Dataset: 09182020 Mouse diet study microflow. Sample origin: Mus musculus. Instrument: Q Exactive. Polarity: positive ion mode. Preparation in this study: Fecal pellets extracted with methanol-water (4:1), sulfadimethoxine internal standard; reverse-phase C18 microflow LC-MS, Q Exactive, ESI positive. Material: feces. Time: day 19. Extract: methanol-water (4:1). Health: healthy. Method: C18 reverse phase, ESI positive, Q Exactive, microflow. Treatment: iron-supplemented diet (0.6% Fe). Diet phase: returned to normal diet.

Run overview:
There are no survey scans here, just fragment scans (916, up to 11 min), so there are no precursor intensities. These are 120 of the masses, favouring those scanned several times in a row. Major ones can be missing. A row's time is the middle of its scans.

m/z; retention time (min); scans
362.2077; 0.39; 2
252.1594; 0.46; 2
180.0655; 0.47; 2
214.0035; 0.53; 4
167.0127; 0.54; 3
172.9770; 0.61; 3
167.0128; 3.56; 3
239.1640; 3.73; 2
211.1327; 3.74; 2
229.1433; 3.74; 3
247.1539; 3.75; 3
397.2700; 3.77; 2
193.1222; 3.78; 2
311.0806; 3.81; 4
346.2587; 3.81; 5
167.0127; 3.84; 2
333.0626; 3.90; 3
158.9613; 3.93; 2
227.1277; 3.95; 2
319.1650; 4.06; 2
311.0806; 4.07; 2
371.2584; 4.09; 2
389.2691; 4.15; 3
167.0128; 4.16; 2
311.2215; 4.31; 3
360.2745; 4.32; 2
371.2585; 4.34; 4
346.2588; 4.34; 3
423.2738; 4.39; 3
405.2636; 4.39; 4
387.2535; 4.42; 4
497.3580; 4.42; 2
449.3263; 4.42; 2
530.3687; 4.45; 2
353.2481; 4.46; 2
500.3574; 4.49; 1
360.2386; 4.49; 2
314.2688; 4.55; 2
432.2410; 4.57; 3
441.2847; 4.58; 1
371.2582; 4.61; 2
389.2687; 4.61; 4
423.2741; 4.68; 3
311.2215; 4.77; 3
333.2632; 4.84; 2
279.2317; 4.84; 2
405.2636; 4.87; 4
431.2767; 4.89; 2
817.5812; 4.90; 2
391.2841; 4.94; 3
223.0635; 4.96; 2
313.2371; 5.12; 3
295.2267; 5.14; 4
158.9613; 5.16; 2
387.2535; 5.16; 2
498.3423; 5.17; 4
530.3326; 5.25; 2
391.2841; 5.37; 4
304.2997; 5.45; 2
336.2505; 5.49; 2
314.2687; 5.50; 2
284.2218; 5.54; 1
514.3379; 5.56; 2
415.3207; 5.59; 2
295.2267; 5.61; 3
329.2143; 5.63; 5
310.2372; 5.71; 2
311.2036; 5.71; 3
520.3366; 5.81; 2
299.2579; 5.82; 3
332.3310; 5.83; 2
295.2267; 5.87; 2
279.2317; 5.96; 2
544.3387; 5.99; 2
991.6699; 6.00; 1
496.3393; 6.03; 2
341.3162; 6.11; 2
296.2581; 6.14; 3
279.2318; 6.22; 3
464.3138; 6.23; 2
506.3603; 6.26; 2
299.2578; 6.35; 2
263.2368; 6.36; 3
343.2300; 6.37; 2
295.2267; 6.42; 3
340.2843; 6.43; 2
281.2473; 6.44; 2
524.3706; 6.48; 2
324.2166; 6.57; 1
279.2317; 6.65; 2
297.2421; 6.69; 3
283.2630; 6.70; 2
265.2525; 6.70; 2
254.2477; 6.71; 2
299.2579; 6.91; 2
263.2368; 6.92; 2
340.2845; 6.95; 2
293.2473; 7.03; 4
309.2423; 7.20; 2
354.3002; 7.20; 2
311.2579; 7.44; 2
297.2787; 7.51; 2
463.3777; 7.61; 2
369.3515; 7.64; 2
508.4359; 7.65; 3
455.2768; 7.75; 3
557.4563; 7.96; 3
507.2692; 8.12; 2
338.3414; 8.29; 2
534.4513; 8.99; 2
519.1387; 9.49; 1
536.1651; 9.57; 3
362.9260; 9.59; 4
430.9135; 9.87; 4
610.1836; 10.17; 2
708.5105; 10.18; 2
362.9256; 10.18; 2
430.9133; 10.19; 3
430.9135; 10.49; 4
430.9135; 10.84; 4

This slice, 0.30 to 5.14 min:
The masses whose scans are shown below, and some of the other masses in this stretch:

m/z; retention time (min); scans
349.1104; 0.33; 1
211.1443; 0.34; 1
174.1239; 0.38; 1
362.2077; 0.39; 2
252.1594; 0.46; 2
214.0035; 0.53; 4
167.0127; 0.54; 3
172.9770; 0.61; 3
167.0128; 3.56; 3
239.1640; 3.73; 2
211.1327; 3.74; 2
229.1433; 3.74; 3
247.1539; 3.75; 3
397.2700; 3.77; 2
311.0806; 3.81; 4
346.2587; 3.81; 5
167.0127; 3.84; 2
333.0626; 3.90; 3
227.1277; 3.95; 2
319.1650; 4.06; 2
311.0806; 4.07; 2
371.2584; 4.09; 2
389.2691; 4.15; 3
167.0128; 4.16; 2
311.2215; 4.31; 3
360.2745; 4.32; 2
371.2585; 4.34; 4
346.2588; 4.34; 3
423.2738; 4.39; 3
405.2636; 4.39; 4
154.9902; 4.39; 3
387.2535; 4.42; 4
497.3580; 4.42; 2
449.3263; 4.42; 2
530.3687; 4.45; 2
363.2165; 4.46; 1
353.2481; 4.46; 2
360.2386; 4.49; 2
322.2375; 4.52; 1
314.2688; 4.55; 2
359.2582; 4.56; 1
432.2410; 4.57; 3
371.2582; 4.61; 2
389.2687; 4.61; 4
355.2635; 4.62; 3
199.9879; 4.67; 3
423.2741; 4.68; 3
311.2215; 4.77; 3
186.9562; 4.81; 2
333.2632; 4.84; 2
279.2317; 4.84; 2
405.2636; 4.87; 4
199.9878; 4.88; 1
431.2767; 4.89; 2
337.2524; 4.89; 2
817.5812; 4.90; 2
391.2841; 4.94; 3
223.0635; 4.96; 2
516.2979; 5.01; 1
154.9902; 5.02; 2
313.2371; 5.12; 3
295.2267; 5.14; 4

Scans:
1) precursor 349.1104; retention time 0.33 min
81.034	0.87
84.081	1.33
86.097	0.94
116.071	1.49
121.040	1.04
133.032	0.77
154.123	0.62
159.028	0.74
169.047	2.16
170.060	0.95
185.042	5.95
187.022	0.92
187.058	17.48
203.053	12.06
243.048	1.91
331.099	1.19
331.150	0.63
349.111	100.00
C12H22NaO10+; most likely C12H22O10 as [M+Na]+. No structure assigned. Confidence 0.73.
Possible structures for C12H22O10 [M+Na]+ (probability):
  OCC1OC(OC2(CO)OC(CO)C(O)C2O)CC(O)C1O (6%)
  OCC1OC(OC2(CO)OC(CO)C(O)C2O)C(O)CC1O (5%)
  CC1OC(OC2(CO)OC(CO)C(O)C2O)C(O)C(O)C1O (5%)
  OCC1CC(O)C(O)C(OC2(CO)OC(CO)C(O)C2O)O1 (4%)
  other (80%)
Annotated peaks:
  m/z 349.111 precursor
  m/z 243.048 C8H12NaO7+
  m/z 203.053 C6H12NaO6+
  m/z 187.058 C6H12NaO5+
  m/z 187.022 C5H8NaO6+
  m/z 185.042 C6H10NaO5+
  m/z 169.047 C6H10NaO4+
  m/z 159.028 C6H7O5+
  m/z 81.034 C5H5O+

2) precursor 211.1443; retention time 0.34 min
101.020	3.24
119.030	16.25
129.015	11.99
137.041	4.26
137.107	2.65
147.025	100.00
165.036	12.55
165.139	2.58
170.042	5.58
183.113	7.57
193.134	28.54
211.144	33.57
Ion formula C11H19N2O2+; adduct and structure open. A better scan would help confirm this. Some main peaks are unassigned, so the spectrum may be mixed.

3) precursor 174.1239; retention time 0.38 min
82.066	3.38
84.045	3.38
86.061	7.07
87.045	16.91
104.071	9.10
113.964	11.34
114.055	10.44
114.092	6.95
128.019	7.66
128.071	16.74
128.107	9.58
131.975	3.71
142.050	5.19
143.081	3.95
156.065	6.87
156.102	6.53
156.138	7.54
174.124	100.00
Tentative composition C7H16N3O2+. Confidence 0.69.
Possible structures for C7H15N3O2 [M+H]+ (probability):
  CN=C(NC)NCCCC(=O)O (in silico) (17%)
  other (83%)
Annotated peaks:
  m/z 174.124 precursor
  m/z 143.081 C6H11N2O2+ (CH5N lost)
  m/z 128.071 C6H10NO2+ (CH6N2 lost)
  m/z 114.092 C6H12NO+ (CH4N2O lost)
  m/z 114.055 C5H8NO2+ (C2H8N2 lost)
  m/z 104.071 C4H10NO2+ (C3H6N2 lost)
  m/z 87.045 C4H7O2+ (C3H9N3 lost)
  m/z 86.061 C4H8NO+ (C3H8N2O lost)
  m/z 84.045 C4H6NO+ (C3H10N2O lost)
  m/z 82.066 C5H8N+ (C2H8N2O2 lost)

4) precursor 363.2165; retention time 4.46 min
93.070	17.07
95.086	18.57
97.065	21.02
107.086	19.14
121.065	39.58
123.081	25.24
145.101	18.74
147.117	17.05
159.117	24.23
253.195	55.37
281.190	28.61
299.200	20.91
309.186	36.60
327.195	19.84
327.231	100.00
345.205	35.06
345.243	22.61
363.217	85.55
C21H31O5+; most likely C21H30O5 as [M+H]+. No structure assigned. Confidence 0.89.
Possible structures for C21H30O5 [M+H]+ (probability):
  CC12CCC(=O)C=C1CCC1C2C(O)CC2(C)C(C(O)C(=O)O)CCC12 (7%)
  Hydrocortisone, CC12CCC(=O)C=C1CCC1C2C(O)CC2(C)C1CCC2(O)C(=O)CO (6%)
  CC12CCC(=O)C=C1CCC1C2C(O)CC2(C=O)C(C(O)CO)CCC12 (4%)
  other (83%)
Annotated peaks:
  m/z 363.217 precursor
  m/z 309.186 C21H25O2+ (3 H2O lost)
  m/z 299.200 C20H27O2+ (CH2O2 + H2O lost)
  m/z 281.190 C20H25O+
  m/z 253.195 C19H25+
  m/z 159.117 C12H15+
  m/z 147.117 C11H15+
  m/z 145.101 C11H13+
  m/z 123.081 C8H11O+
  m/z 121.065 C8H9O+
  m/z 107.086 C8H11+
  m/z 97.065 C6H9O+
  m/z 95.086 C7H11+
  m/z 93.070 C7H9+

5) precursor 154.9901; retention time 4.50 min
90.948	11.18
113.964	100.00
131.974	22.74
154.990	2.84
Reads as inorganic or metal-containing ion. Confidence 0.80.

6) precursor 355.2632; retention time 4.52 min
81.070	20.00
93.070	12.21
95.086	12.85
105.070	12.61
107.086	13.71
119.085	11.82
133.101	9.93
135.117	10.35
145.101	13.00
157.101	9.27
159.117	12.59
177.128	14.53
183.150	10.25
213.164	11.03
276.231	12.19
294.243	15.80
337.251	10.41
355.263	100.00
Tentatively CC(CCC(=O)O)C1CCC2C3CC(=O)C4CC(O)CCC4(C)C3CCC12C or a related isomer (C24H38O4, [M+H-2H2O]+). Confidence 0.57.
Annotated peaks:
  m/z 355.263 precursor
  m/z 213.164 C16H21+
  m/z 177.128 C12H17O+
  m/z 159.117 C12H15+
  m/z 157.101 C12H13+
  m/z 145.101 C11H13+
  m/z 119.085 C9H11+
  m/z 107.086 C8H11+
  m/z 105.070 C8H9+
  m/z 95.086 C7H11+
  m/z 93.070 C7H9+
  m/z 81.070 C6H9+

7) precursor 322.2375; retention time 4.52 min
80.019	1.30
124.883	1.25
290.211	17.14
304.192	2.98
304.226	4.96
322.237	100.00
C19H32NO3+; most likely C19H31NO3 as [M+H]+. No structure assigned. Confidence 0.77.
Possible structures for C19H31NO3 [M+H]+ (probability):
  CCCCCCCCC1CCCc2[nH]c(CO)c(OC)c(=O)c21 (12%)
  methyl 12-(4-hydroxyanilino)dodecanoate, COC(=O)CCCCCCCCCCCNc1ccc(O)cc1 (11%)
  Penicolinate D, COC(=O)c1ccc(CCCCCCCCCCC(C)O)cn1 (5%)
  other (72%)
Annotated peaks:
  m/z 322.237 precursor
  m/z 290.211 C18H28NO2+ (CH4O lost)

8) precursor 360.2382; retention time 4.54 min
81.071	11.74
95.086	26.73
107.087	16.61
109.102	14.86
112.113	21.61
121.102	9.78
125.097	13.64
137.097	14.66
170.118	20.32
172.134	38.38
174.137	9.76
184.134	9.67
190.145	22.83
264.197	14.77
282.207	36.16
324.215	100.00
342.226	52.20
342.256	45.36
C18H34NO6+; most likely C18H33NO6 as [M+H]+. No structure assigned. Confidence 0.94.
Annotated peaks:
  m/z 282.207 C16H28NO3+ (C2H6O3 lost)
  m/z 264.197 C16H26NO2+
  m/z 190.145 C9H20NO3+
  m/z 184.134 C10H18NO2+
  m/z 172.134 C9H18NO2+
  m/z 170.118 C9H16NO2+
  m/z 137.097 C9H13O+
  m/z 125.097 C8H13O+
  m/z 112.113 C7H14N+
  m/z 109.102 C8H13+
  m/z 107.087 C8H11+
  m/z 95.086 C7H11+
  m/z 81.071 C6H9+

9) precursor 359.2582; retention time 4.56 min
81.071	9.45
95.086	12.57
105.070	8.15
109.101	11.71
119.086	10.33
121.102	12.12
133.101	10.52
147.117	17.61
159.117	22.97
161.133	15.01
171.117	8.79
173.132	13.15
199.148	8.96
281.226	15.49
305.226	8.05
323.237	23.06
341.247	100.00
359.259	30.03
[M+H-2H2O]+ of C23H38O5, probably Norcholic acid, CC(CC(=O)O)C1CCC2C3C(O)CC4CC(O)CCC4(C)C3CC(O)C12C. Confidence 0.75. Class: Steroids and steroid derivatives.
Possible structures for C23H38O5 [M+H-2H2O]+ (probability):
  Norcholic acid, CC(CC(=O)O)C1CCC2C3C(O)CC4CC(O)CCC4(C)C3CC(O)C12C (75%)
  Noravicholic acid, CC(CC(=O)O)C1C(O)CC2C3C(O)CC4CC(O)CCC4(C)C3CCC21C (5%)
  other (20%)
Annotated peaks:
  m/z 359.259 precursor
  m/z 341.247 C23H33O2+ (H2O lost)
  m/z 323.237 C23H31O+ (2 H2O lost)
  m/z 305.226 C23H29+ (3 H2O lost)
  m/z 281.226 C21H29+ (C2H6O3 lost)
  m/z 199.148 C15H19+
  m/z 173.132 C13H17+
  m/z 171.117 C13H15+
  m/z 161.133 C12H17+
  m/z 159.117 C12H15+
  m/z 147.117 C11H15+
  m/z 119.086 C9H11+
  m/z 109.101 C8H13+
  m/z 105.070 C8H9+
  m/z 95.086 C7H11+
  m/z 81.071 C6H9+

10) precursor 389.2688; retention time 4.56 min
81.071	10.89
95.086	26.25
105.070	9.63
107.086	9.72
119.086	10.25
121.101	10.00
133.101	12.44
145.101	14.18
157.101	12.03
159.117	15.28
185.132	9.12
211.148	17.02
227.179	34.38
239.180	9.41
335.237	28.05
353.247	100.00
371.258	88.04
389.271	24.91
Ion formula C24H37O4+; adduct and structure open. A better scan would help confirm this. Confidence 0.98.
Annotated peaks:
  m/z 389.271 precursor
  m/z 371.258 C24H35O3+ (H2O lost)
  m/z 353.247 C24H33O2+ (2 H2O lost)
  m/z 335.237 C24H31O+ (3 H2O lost)
  m/z 239.180 C18H23+
  m/z 227.179 C17H23+
  m/z 211.148 C16H19+
  m/z 185.132 C14H17+
  m/z 159.117 C12H15+
  m/z 157.101 C12H13+
  m/z 145.101 C11H13+
  m/z 119.086 C9H11+
  m/z 107.086 C8H11+
  m/z 105.070 C8H9+
  m/z 95.086 C7H11+
  m/z 81.071 C6H9+

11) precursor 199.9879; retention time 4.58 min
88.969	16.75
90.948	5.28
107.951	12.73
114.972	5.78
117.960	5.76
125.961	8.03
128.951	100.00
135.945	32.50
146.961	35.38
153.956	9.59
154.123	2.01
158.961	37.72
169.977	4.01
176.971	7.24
Reads as inorganic or metal-containing ion. Confidence 0.80.

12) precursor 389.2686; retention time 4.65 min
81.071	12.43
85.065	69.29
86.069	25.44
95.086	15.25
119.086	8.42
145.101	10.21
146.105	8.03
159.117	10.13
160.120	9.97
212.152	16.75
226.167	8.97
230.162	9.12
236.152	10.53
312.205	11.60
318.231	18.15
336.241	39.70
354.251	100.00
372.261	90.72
Ion formula C24H37O4+; adduct and structure open. Some main peaks are unassigned, so the spectrum may be mixed.

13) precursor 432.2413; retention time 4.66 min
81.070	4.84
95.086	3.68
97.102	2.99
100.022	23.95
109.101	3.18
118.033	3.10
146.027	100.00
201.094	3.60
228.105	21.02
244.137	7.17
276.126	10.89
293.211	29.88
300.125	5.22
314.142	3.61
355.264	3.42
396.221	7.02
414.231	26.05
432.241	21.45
C21H38NO6S+; most likely C21H37NO6S as [M+H]+. No structure assigned. A better scan would help confirm this. Confidence 0.81.
Possible structures for C21H37NO6S [M+H]+ (probability):
  CCCCCC(O)C(C=CC(=O)CCCCCCCC(=O)O)SCC(N)C(=O)O (in silico) (9%)
  CCCCCC1OC1C(CC(=O)CCCCCCCC(=O)O)SCC(N)C(=O)O (in silico) (5%)
  other (86%)
Annotated peaks:
  m/z 432.241 precursor
  m/z 414.231 C21H36NO5S+ (H2O lost)
  m/z 396.221 C21H34NO4S+ (2 H2O lost)
  m/z 293.211 C18H29O3+
  m/z 276.126 C12H22NO4S+
  m/z 244.137 C12H22NO2S+
  m/z 228.105 C11H18NO2S+
  m/z 146.027 C5H8NO2S+
  m/z 100.022 C4H6NS+
  m/z 81.070 C6H9+

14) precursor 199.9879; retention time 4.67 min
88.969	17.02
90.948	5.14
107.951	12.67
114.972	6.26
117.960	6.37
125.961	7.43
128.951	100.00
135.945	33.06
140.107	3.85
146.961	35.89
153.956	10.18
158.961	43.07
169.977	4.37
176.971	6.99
Reads as inorganic or metal-containing ion. Confidence 0.80.

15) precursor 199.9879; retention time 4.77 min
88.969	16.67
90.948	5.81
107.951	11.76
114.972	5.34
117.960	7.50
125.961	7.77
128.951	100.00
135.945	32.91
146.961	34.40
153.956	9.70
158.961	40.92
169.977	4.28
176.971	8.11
Reads as inorganic or metal-containing ion. Confidence 0.80.

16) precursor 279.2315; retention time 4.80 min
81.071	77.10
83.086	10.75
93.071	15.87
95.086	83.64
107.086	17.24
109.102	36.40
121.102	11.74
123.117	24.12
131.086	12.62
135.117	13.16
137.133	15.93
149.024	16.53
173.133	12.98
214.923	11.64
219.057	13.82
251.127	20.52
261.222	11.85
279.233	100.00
Likely the lipid FA 18:3 (C18H30O2, [M+H]+). Confidence 0.82.
Annotated peaks:
  m/z 279.233 precursor
  m/z 261.222 C18H29O+ (H2O lost)
  m/z 137.133 C10H17+
  m/z 131.086 C10H11+
  m/z 123.117 C9H15+
  m/z 109.102 C8H13+
  m/z 107.086 C8H11+
  m/z 95.086 C7H11+
  m/z 93.071 C7H9+
  m/z 83.086 C6H11+
  m/z 81.071 C6H9+

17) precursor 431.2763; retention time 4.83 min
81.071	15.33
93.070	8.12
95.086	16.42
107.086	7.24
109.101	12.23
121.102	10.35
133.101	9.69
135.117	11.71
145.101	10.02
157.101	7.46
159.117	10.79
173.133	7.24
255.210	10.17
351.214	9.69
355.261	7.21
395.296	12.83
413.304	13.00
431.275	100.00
C24H40NaO5+; most likely C24H40O5 as [M+Na]+. No structure assigned. Confidence 1.00. Class: Steroids and steroid derivatives.
Possible structures for C24H40O5 [M+Na]+ (probability):
  cholic acid, CC(CCC(=O)O)C1CCC2C3C(O)CC4CC(O)CCC4(C)C3CC(O)C12C (20%)
  Muricholic acid, CC(CCC(=O)O)C1CCC2C3C(O)C(O)C4CC(O)CCC4(C)C3CCC12C (12%)
  6a,12a-Dihydroxylithocholic acid, CC(CCC(=O)O)C1CCC2C3CC(O)C4CC(O)CCC4(C)C3CC(O)C12C (10%)
  1,3,12-Trihydroxycholan-24-oic acid, CC(CCC(=O)O)C1CCC2C3CCC4CC(O)CC(O)C4(C)C3CC(O)C12C (9%)
  Cygnocholic acid, CC(CCC(=O)O)C1CC(O)C2C3C(O)CC4CC(O)CCC4(C)C3CCC12C (8%)
  other (41%)
Annotated peaks:
  m/z 431.275 precursor
  m/z 355.261 C22H36NaO2+ (C2H4O3 lost)
  m/z 351.214 C18H32NaO5+ (C6H8 lost)
  m/z 255.210 C19H27+
  m/z 173.133 C13H17+
  m/z 159.117 C12H15+
  m/z 157.101 C12H13+
  m/z 145.101 C11H13+
  m/z 109.101 C8H13+
  m/z 107.086 C8H11+
  m/z 95.086 C7H11+
  m/z 93.070 C7H9+
  m/z 81.071 C6H9+

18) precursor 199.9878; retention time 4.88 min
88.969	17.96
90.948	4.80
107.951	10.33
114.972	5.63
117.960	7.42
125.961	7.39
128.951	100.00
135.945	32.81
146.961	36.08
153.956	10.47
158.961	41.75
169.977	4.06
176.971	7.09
Reads as inorganic or metal-containing ion. Confidence 0.80.

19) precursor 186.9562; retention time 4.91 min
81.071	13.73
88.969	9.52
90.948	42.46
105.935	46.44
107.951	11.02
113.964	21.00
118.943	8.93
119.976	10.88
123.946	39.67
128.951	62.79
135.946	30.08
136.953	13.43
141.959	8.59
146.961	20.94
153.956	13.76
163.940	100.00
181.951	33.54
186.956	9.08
Reads as inorganic or metal-containing ion. Confidence 0.80.

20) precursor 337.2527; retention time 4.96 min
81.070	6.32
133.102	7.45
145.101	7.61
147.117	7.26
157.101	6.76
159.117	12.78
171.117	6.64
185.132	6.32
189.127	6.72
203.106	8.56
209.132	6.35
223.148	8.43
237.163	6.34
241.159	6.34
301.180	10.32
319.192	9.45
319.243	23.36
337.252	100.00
Ion formula C24H33O+; adduct and structure open. A better scan would help confirm this. Confidence 0.91.
Possible structures for C24H36O3 [M+H-2H2O]+ (probability):
  CC(CCC=O)C1CCC2C3C(=O)CC4CC(=O)CCC4(C)C3CCC12C (12%)
  CC(CCC(=O)O)C1CCC2C3C(=O)CC4CC=CCC4(C)C3CCC12C (in silico) (9%)
  other (79%)
Annotated peaks:
  m/z 337.252 precursor
  m/z 319.243 C24H31+ (H2O lost)
  m/z 241.159 C17H21O+ (C7H12 lost)
  m/z 237.163 C18H21+
  m/z 223.148 C17H19+
  m/z 209.132 C16H17+
  m/z 189.127 C13H17O+
  m/z 185.132 C14H17+
  m/z 171.117 C13H15+
  m/z 159.117 C12H15+
  m/z 157.101 C12H13+
  m/z 147.117 C11H15+
  m/z 145.101 C11H13+
  m/z 81.070 C6H9+

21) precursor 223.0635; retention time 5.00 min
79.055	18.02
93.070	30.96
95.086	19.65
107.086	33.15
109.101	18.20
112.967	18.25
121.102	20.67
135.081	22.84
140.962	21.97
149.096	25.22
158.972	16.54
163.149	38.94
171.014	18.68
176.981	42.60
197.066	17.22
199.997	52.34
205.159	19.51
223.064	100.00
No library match. Formula: undetermined. Small ions: 135.081 C9H11O+, 107.086 C8H11+, 95.086 C7H11+, 93.070 C7H9+, 79.055 C6H7+.

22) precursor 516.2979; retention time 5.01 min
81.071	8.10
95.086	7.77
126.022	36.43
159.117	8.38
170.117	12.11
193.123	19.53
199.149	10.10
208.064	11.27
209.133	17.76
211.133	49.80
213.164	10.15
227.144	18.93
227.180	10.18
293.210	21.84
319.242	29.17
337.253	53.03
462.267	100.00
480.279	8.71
Tentatively Taurocholic acid, CC(CCC(=O)NCCS(=O)(=O)O)C1CCC2C3C(O)CC4CC(O)CCC4(C)C3CC(O)C12C or a related isomer (C26H45NO7S, [M+H]+). Confidence 0.61. Class: Steroids and steroid derivatives.
Possible structures for C26H45NO7S [M+H]+ (probability):
  Taurocholic acid, CC(CCC(=O)NCCS(=O)(=O)O)C1CCC2C3C(O)CC4CC(O)CCC4(C)C3CC(O)C12C (22%)
  CC(CCC(=O)NCCS(=O)(=O)O)C1CCC2C3(O)CCC4CC(O)CCC4(C)C3CC(O)C12C (5%)
  other (73%)
Annotated peaks:
  m/z 480.279 C26H42NO5S+ (2 H2O lost)
  m/z 462.267 C26H40NO4S+ (3 H2O lost)
  m/z 337.253 C24H33O+
  m/z 319.242 C24H31+
  m/z 227.180 C17H23+
  m/z 227.144 C16H19O+
  m/z 213.164 C16H21+
  m/z 211.133 C12H19O3+
  m/z 209.133 C16H17+
  m/z 208.064 C7H14NO4S+
  m/z 199.149 C15H19+
  m/z 193.123 C12H17O2+
  m/z 170.117 C9H16NO2+
  m/z 159.117 C12H15+
  m/z 126.022 C2H8NO3S+
  m/z 95.086 C7H11+
  m/z 81.071 C6H9+

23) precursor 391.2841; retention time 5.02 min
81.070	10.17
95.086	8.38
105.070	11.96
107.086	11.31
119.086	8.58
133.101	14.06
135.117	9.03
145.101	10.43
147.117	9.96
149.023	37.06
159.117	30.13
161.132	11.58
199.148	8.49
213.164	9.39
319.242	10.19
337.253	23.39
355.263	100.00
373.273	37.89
C24H39O4+; most likely C24H38O4 as [M+H]+. No structure assigned. Confidence 0.79.
Possible structures for C24H38O4 [M+H]+ (probability):
  CC(CCC(=O)O)C1CCC2C3CC(=O)C4CC(O)CCC4(C)C3CCC12C (9%)
  3beta,7beta-Dihydroxychol-5-en-24-oic Acid, CC(CCC(=O)O)C1CCC2C3C(O)C=C4CC(O)CCC4(C)C3CCC12C (5%)
  other (86%)
Annotated peaks:
  m/z 355.263 C24H35O2+ (2 H2O lost)
  m/z 337.253 C24H33O+ (3 H2O lost)
  m/z 319.242 C24H31+
  m/z 213.164 C16H21+
  m/z 199.148 C15H19+
  m/z 161.132 C12H17+
  m/z 159.117 C12H15+
  m/z 149.023 C8H5O3+
  m/z 147.117 C11H15+
  m/z 145.101 C11H13+
  m/z 119.086 C9H11+
  m/z 107.086 C8H11+
  m/z 105.070 C8H9+
  m/z 95.086 C7H11+
  m/z 81.070 C6H9+

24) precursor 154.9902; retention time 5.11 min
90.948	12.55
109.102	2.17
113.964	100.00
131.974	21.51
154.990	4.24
Probably not a sample metabolite as such: iron adduct ion, FeC4H7N2O+. Confidence 0.86.

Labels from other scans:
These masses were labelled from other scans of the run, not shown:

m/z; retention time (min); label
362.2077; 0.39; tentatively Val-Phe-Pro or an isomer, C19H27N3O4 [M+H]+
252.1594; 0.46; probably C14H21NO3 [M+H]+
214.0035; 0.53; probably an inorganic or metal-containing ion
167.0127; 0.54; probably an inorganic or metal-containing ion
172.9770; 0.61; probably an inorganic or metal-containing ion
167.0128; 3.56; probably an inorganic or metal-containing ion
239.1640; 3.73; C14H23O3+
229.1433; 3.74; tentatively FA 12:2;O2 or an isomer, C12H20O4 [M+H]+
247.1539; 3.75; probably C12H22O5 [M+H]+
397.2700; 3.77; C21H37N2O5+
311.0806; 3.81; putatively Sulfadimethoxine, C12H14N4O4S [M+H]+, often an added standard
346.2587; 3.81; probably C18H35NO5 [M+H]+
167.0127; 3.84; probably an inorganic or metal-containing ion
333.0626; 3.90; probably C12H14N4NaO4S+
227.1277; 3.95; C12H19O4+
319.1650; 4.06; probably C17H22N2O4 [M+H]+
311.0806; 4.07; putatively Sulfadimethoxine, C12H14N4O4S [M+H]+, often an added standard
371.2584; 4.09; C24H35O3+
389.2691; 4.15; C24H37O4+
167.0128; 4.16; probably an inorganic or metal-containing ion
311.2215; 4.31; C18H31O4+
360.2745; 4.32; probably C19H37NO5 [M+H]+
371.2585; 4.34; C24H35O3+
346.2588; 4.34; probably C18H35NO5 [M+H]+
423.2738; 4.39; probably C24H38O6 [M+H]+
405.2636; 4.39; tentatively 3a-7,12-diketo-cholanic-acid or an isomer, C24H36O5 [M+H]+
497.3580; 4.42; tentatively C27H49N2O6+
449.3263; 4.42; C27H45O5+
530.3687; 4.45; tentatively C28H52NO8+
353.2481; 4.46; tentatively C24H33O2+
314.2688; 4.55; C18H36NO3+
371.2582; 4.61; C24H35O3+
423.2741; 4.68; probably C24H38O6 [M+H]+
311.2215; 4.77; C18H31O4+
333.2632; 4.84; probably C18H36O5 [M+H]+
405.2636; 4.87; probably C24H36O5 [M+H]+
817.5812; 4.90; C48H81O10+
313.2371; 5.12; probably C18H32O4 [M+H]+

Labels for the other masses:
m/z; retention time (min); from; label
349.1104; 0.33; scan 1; probably C12H22O10 [M+Na]+
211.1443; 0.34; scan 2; probably C11H19N2O2+ (the spectrum may be mixed)
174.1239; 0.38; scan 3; tentatively C7H16N3O2+
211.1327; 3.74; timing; probably [M+H-H2O]+ of the molecule that gives 229.1433 (tentatively FA 12:2;O2 or an isomer)
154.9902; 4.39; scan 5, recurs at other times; probably an inorganic or metal-containing ion (perhaps background, or a peak's tail)
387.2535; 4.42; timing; probably [M+H-H2O]+ of the molecule that gives 405.2636 (tentatively 3a-7,12-diketo-cholanic-acid or an isomer)
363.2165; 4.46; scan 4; probably C21H30O5 [M+H]+
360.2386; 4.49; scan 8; probably C18H33NO6 [M+H]+
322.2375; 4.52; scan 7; probably C19H31NO3 [M+H]+
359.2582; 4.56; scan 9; likely Norcholic acid, C23H38O5 [M+H-2H2O]+
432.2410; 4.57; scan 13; probably C21H37NO6S [M+H]+
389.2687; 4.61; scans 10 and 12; probably C24H37O4+
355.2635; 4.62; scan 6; tentatively CC(CCC(=O)O)C1CCC2C3CC(=O)C4CC(O)CCC4(C)C3CCC12C or an isomer, C24H38O4 [M+H-2H2O]+
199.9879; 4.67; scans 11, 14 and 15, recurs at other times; probably an inorganic or metal-containing ion (perhaps background, or a peak's tail)
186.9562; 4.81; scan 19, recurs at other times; probably an inorganic or metal-containing ion (perhaps background, or a peak's tail)
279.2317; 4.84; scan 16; likely FA 18:3, C18H30O2 [M+H]+
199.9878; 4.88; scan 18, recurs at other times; probably an inorganic or metal-containing ion (perhaps background, or a peak's tail)
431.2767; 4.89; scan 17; probably C24H40O5 [M+Na]+
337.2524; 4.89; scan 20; probably C24H33O+
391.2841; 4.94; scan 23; probably C24H38O4 [M+H]+
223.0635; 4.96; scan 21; unassigned
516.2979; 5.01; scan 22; tentatively Taurocholic acid or an isomer, C26H45NO7S [M+H]+
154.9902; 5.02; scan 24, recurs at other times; probably an iron adduct ion (perhaps background, or a peak's tail)
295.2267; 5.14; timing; probably [M+H-H2O]+ of the molecule that gives 313.2371 (C18H32O4)

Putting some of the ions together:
- At 3.74 min, 2 masses probably come from one molecule, tentatively FA 12:2;O2 or an isomer (C12H20O4): 229.1433 [M+H]+ and 211.1327 [M+H-H2O]+.
- At 4.39 min, 2 masses probably come from one molecule, tentatively 3a-7,12-diketo-cholanic-acid or an isomer (C24H36O5): 405.2636 [M+H]+ and 387.2535 [M+H-H2O]+.
- At 5.12 min, 2 masses probably come from one molecule, C18H32O4: 313.2371 [M+H]+ and 295.2267 [M+H-H2O]+.